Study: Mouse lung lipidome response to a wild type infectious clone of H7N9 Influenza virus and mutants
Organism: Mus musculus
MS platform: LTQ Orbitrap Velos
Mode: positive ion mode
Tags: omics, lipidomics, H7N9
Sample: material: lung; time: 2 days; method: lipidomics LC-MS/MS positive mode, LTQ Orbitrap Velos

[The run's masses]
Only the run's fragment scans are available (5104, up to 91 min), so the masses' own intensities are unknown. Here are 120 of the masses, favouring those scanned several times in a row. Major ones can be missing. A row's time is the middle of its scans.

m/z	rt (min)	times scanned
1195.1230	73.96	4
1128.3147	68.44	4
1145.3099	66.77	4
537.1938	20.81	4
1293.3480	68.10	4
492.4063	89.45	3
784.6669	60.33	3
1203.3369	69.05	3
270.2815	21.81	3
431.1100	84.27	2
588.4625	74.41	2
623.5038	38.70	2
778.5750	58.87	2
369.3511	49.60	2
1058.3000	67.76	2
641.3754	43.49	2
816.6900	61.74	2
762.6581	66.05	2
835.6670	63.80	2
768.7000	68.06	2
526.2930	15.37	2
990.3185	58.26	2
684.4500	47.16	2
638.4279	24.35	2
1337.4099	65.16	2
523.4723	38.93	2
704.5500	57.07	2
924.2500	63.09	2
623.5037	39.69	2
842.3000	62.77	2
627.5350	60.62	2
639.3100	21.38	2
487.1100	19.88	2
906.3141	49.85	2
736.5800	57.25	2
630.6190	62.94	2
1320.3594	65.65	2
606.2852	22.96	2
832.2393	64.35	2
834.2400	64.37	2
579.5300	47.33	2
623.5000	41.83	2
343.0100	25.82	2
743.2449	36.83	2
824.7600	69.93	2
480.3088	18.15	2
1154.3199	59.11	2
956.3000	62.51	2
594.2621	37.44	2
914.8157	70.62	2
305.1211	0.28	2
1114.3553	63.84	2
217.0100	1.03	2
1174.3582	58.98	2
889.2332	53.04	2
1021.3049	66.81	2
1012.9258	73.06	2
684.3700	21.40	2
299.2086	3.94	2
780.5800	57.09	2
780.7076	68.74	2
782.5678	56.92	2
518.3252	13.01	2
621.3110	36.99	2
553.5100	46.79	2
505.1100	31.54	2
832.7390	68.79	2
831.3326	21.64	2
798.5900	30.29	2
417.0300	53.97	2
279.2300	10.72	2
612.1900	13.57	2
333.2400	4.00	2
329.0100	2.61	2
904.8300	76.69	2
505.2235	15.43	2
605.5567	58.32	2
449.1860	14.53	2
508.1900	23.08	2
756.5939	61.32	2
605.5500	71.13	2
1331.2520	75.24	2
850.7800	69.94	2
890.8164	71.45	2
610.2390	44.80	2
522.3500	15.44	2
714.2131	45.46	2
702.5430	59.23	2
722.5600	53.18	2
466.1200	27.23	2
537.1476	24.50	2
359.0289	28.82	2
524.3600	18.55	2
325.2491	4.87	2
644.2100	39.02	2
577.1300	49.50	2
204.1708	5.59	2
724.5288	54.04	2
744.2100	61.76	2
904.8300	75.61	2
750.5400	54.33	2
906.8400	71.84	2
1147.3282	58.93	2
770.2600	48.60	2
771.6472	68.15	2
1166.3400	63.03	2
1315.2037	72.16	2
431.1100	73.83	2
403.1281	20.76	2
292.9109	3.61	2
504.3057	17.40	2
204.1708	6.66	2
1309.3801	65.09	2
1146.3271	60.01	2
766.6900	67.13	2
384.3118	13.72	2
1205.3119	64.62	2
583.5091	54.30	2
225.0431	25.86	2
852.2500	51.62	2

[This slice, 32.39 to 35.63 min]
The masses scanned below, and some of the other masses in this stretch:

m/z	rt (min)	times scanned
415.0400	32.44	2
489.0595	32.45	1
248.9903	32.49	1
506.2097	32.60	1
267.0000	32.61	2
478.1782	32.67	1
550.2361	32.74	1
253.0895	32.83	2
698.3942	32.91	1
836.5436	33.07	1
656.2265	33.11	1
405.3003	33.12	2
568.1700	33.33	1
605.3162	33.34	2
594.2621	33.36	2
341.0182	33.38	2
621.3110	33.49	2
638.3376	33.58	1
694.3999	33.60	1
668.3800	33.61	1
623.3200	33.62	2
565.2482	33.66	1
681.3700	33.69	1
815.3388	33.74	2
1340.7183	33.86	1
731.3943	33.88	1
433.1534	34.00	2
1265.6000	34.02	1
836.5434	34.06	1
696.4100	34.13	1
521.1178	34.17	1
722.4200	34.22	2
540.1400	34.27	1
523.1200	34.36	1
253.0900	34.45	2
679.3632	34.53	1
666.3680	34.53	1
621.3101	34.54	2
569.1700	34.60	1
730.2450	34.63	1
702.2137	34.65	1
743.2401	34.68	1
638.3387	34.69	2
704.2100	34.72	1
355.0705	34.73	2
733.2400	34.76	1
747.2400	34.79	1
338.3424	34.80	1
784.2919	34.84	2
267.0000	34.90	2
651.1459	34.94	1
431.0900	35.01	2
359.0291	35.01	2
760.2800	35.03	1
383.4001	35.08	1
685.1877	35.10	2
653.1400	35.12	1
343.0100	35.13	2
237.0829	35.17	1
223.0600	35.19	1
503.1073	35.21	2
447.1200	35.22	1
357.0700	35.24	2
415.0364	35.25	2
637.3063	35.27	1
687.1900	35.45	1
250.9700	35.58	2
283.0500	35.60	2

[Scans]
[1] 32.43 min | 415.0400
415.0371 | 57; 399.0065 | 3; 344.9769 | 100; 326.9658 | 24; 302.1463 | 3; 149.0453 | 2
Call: Likely inorganic or metal-containing ion. Confidence 0.80.

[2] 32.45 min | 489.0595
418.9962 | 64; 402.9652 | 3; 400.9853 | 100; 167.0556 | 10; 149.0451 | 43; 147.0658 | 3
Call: Formula candidates: C21H17N2O10S+ 0.09.

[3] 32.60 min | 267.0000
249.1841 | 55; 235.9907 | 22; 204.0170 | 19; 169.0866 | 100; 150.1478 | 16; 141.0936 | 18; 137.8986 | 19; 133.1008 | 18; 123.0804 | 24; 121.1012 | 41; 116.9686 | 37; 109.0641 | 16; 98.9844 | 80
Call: No confident match or formula.

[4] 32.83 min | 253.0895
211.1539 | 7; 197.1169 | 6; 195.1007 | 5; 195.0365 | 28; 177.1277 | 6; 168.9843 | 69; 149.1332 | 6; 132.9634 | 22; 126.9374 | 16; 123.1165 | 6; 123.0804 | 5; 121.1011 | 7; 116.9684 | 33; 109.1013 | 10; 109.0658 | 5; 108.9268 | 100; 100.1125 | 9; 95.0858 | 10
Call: Small ions: 149.1332 C11H17+, 123.1165 C9H15+, 121.1011 C9H13+, 109.1013 C8H13+, 95.0858 C7H11+.

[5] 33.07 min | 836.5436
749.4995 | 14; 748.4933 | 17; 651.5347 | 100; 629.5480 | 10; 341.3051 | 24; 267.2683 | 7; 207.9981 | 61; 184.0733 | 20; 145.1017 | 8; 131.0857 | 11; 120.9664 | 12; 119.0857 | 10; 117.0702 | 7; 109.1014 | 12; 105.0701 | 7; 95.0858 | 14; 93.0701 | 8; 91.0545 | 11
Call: [M+H]+ of PS 40:6, C46H78NO10P (rule-based lipid annotation).
Fragment ions:
  748.4933 C42H71NO8P+
  341.3051 C21H41O3+
  267.2683 C18H35O+
  145.1017 C11H13+
  131.0857 C10H11+
  119.0857 C9H11+
  117.0702 C9H9+
  109.1014 C8H13+
  105.0701 C8H9+
  95.0858 C7H11+
  93.0701 C7H9+
  91.0545 C7H7+

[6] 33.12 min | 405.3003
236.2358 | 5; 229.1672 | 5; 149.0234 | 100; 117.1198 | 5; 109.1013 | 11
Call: Tentative composition C25H41O4+. Confidence 0.64.
Fragment ions:
  149.0234 C8H5O3+
  109.1013 C8H13+
Chance of each structure for C25H40O4 [M+H]+:
  2-(5-ethyl-13-methyltetradecan-7-yl)oxycarbonylbenzoic acid, CCCCC(CC)CC(CCCCCC(C)C)OC(=O)c1ccccc1C(=O)O 12%
  2-(3,14-dimethylpentadecan-4-yloxycarbonyl)benzoic acid, CCC(C)C(CCCCCCCCCC(C)C)OC(=O)c1ccccc1C(=O)O 6%
  2-(3-methylhexadecan-4-yloxycarbonyl)benzoic acid, CCCCCCCCCCCCC(OC(=O)c1ccccc1C(=O)O)C(C)CC 4%
  2-(2,14-dimethylpentadecan-8-yloxycarbonyl)benzoic acid, CC(C)CCCCCC(CCCCCC(C)C)OC(=O)c1ccccc1C(=O)O 3%
  2-(5-ethyl-13-methyltetradecan-6-yl)oxycarbonylbenzoic acid, CCCCC(CC)C(CCCCCCC(C)C)OC(=O)c1ccccc1C(=O)O 3%
  none of these 72%

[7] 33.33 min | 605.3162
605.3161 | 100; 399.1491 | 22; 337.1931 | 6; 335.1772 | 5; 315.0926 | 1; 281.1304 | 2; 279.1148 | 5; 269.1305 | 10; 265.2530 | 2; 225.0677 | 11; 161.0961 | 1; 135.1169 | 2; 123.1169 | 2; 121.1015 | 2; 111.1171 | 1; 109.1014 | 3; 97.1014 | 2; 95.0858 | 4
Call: C33H51O6P2+; most likely C33H50O6P2 as [M+H]+. No structure assigned. Confidence 0.77. Likely class: Benzene and substituted derivatives.
Fragment ions:
  605.3161 precursor
  399.1491 C19H29O5P2+
  337.1931 C19H30O3P+
  335.1772 C19H28O3P+
  281.1304 C15H22O3P+
  279.1148 C15H20O3P+
  269.1305 C14H22O3P+
  265.2530 C18H33O+
  225.0677 C11H14O3P+
  161.0961 C11H13O+
  135.1169 C10H15+
  123.1169 C9H15+
  121.1015 C9H13+
  111.1171 C8H15+
  109.1014 C8H13+
  97.1014 C7H13+
  95.0858 C7H11+

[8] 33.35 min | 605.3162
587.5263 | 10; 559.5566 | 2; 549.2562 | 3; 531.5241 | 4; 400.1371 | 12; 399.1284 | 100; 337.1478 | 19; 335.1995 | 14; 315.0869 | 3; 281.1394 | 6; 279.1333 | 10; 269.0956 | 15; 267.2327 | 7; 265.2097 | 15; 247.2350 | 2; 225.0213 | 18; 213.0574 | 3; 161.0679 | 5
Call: Tentative composition C33H51O6P2+. This scan alone may not settle the call.

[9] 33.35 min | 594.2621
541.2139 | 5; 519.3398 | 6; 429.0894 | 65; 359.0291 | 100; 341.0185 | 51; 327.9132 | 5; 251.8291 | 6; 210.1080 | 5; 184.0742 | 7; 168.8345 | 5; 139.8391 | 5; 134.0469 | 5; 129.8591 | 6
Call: Likely siloxane background ion. Confidence 0.95.

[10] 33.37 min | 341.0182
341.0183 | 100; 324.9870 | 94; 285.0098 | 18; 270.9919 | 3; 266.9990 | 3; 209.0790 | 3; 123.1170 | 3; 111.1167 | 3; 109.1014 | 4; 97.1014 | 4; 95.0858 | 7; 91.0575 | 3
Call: Formula candidates: C10H15O9P2+ 0.27. Small ions: 95.0858 C7H11+.

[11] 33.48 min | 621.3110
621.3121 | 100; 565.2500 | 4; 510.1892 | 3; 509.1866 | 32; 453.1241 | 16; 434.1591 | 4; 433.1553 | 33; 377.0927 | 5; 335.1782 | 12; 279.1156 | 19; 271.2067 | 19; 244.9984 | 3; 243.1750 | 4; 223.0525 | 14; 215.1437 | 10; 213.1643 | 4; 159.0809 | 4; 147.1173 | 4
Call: C33H51O7P2+; most likely C33H50O7P2 as [M+H]+. No structure assigned. Confidence 0.96. Likely class: Benzene and substituted derivatives.
Fragment ions:
  621.3121 precursor
  565.2500 C29H43O7P2+
  509.1866 C25H35O7P2+
  453.1241 C21H27O7P2+
  433.1553 C19H31O7P2+
  377.0927 C15H23O7P2+
  335.1782 C19H28O3P+
  279.1156 C15H20O3P+
  271.2067 C19H27O+
  244.9984 C5H11O7P2+
  243.1750 C17H23O+
  223.0525 C11H12O3P+
  215.1437 C15H19O+
  213.1643 C16H21+
  159.0809 C11H11O+
  147.1173 C11H15+

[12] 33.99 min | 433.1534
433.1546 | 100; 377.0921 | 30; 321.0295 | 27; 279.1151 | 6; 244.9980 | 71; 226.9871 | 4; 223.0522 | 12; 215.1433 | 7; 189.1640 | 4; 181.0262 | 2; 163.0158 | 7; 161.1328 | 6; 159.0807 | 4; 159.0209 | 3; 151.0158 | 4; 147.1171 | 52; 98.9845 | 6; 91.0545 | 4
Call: Formula candidates: C19H31O7P2+ 0.20. Mass differences fit C4H8 to 377.0921. Small ions: 161.1328 C12H17+, 147.1171 C11H15+, 91.0545 C7H7+.

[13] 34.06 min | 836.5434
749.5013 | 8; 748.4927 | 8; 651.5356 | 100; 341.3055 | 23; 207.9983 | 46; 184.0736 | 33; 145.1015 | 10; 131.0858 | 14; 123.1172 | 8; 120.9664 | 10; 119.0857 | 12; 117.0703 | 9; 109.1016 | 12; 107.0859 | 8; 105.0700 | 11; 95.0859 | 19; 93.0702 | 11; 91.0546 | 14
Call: PS 40:6, C46H78NO10P, [M+H]+; phosphatidylserine by its class-specific fragments. Sum composition; the individual chains are not resolved.
Fragment ions:
  748.4927 C42H71NO8P+
  341.3055 C21H41O3+
  145.1015 C11H13+
  131.0858 C10H11+
  123.1172 C9H15+
  119.0857 C9H11+
  117.0703 C9H9+
  109.1016 C8H13+
  107.0859 C8H11+
  105.0700 C8H9+
  95.0859 C7H11+
  93.0702 C7H9+
  91.0546 C7H7+

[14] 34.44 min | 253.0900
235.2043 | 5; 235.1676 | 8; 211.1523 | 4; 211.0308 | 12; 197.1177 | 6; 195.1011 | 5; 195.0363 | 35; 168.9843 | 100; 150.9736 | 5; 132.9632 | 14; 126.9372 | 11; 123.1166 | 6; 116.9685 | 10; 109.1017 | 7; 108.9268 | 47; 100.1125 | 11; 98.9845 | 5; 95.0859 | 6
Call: Small ions: 123.1166 C9H15+, 109.1017 C8H13+, 95.0859 C7H11+.

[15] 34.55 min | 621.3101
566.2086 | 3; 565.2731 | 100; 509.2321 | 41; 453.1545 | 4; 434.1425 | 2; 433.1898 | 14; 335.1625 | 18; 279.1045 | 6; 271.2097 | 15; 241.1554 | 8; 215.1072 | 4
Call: The ion is C33H51O7P2+. This scan alone may not settle the call.

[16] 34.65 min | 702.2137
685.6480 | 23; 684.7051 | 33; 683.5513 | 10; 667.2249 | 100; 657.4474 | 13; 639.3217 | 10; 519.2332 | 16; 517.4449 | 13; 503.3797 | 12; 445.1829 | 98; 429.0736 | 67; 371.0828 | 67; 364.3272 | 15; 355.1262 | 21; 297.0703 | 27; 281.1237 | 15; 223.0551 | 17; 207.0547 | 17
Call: Formula candidates: C28H42NNaO16P+ 0.09.

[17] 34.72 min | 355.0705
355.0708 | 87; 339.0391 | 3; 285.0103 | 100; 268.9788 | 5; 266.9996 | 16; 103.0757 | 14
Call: Likely siloxane background ion. Confidence 0.95.

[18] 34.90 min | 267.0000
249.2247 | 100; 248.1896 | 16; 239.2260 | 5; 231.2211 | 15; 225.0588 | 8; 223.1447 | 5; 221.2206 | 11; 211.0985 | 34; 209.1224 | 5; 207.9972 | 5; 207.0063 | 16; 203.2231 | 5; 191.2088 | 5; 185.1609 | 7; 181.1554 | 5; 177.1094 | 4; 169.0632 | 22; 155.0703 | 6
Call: Likely inorganic or metal-containing ion. This scan alone may not settle the call. Confidence 0.78.

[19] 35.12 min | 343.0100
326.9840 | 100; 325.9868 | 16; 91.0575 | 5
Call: Likely inorganic or metal-containing ion. Confidence 0.80.

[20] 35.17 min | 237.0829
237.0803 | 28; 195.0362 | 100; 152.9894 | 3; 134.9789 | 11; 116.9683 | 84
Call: Likely inorganic or metal-containing ion. Confidence 0.93.

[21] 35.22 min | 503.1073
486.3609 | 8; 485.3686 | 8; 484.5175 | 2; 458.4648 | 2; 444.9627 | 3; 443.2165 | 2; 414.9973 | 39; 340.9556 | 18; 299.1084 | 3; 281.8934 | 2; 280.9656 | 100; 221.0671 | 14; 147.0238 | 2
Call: Likely inorganic or metal-containing ion. Confidence 0.80.

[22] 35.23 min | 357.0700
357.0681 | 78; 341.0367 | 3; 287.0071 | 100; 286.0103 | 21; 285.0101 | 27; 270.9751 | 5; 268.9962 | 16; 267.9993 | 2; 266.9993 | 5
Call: Formula candidates: C18H14FN2O3S+ 0.24.

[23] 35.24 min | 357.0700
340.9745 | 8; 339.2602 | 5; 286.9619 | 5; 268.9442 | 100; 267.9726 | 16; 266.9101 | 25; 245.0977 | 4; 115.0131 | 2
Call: Likely inorganic or metal-containing ion. Confidence 0.65.

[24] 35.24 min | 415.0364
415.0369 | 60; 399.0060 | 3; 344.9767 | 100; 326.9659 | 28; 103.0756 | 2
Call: Likely inorganic or metal-containing ion. Confidence 0.80.

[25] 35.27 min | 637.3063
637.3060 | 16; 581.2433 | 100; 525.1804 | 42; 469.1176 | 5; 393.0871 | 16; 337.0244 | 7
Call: Formula candidates: C29H49O15+ 0.86. The first would be C29H48O15 as [M+H]+. Under C29H49O15+: assigned ions: 581.2433 C25H41O15+, 525.1804 C21H33O15+, 469.1176 C17H25O15+, 393.0871 C11H21O15+. Mass differences fit C4H8 to 581.2433.

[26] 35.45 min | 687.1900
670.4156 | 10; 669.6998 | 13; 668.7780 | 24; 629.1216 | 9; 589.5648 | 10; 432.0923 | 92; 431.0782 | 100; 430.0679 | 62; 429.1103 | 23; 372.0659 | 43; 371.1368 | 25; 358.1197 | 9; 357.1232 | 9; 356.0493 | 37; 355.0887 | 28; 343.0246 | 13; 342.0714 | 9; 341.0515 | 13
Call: Tentative composition C31H36NaO16+. Confidence 0.56.
Fragment ions:
  432.0923 C17H20O13+•
  372.0659 C13H17NaO11+•
  355.0887 C12H19O12+
  341.0515 C14H13O10+

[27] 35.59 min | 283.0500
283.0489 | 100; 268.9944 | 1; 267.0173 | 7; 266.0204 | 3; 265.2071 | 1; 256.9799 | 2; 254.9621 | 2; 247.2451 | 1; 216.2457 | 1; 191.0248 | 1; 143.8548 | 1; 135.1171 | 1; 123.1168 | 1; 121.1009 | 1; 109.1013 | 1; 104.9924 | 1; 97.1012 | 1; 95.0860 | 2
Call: Small ions: 97.1012 C7H13+, 95.0860 C7H11+.

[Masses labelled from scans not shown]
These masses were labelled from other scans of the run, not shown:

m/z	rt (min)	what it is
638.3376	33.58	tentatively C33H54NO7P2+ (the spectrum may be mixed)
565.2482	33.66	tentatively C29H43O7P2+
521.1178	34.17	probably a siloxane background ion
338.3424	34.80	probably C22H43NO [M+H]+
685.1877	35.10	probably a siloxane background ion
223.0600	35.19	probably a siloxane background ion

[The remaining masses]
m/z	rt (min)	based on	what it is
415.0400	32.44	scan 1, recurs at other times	probably an inorganic or metal-containing ion (perhaps background, or a peak's tail)
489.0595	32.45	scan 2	unlabelled
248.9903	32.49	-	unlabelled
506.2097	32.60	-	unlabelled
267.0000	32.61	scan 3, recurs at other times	unlabelled (perhaps background, or a peak's tail)
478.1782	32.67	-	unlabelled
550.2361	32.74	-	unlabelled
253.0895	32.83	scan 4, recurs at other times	unlabelled (perhaps background, or a peak's tail)
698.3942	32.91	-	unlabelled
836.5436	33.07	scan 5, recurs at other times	PS 40:6, C46H78NO10P [M+H]+ (perhaps background, or a peak's tail)
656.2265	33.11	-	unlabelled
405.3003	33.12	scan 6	tentatively C25H41O4+
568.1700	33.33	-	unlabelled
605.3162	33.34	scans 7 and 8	probably C33H50O6P2 [M+H]+
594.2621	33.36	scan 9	probably a siloxane background ion
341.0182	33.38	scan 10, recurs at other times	unlabelled (perhaps background, or a peak's tail)
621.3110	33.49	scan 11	probably C33H50O7P2 [M+H]+
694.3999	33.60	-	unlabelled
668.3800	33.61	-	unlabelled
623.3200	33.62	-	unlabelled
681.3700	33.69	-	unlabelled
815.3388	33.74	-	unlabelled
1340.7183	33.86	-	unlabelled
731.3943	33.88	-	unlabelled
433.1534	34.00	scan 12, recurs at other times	unlabelled (perhaps background, or a peak's tail)
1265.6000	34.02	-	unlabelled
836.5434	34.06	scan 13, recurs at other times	PS 40:6, C46H78NO10P [M+H]+ (perhaps background, or a peak's tail)
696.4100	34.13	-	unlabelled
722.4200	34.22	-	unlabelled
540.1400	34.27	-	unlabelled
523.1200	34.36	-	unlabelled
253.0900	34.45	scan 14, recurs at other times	unlabelled (perhaps background, or a peak's tail)
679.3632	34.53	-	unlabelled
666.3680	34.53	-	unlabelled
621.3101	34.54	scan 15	probably C33H51O7P2+
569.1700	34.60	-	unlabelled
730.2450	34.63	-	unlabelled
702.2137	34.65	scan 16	unlabelled
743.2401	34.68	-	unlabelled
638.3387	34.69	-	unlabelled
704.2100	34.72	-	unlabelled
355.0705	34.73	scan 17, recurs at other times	probably a siloxane background ion (perhaps background, or a peak's tail)
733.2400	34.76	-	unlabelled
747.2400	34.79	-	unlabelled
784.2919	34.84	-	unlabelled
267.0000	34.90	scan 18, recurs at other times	probably an inorganic or metal-containing ion (perhaps background, or a peak's tail)
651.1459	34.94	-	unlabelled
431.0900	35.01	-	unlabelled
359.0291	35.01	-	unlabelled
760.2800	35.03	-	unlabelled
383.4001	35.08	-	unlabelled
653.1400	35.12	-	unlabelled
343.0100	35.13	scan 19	probably an inorganic or metal-containing ion
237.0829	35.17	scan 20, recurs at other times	probably an inorganic or metal-containing ion (perhaps background, or a peak's tail)
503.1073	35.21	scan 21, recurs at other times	probably an inorganic or metal-containing ion (perhaps background, or a peak's tail)
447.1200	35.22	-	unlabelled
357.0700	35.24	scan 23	probably an inorganic or metal-containing ion
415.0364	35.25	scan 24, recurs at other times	probably an inorganic or metal-containing ion (perhaps background, or a peak's tail)
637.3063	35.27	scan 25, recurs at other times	unlabelled (perhaps background, or a peak's tail)
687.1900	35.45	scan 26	tentatively C31H36NaO16+
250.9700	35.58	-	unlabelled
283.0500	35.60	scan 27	unlabelled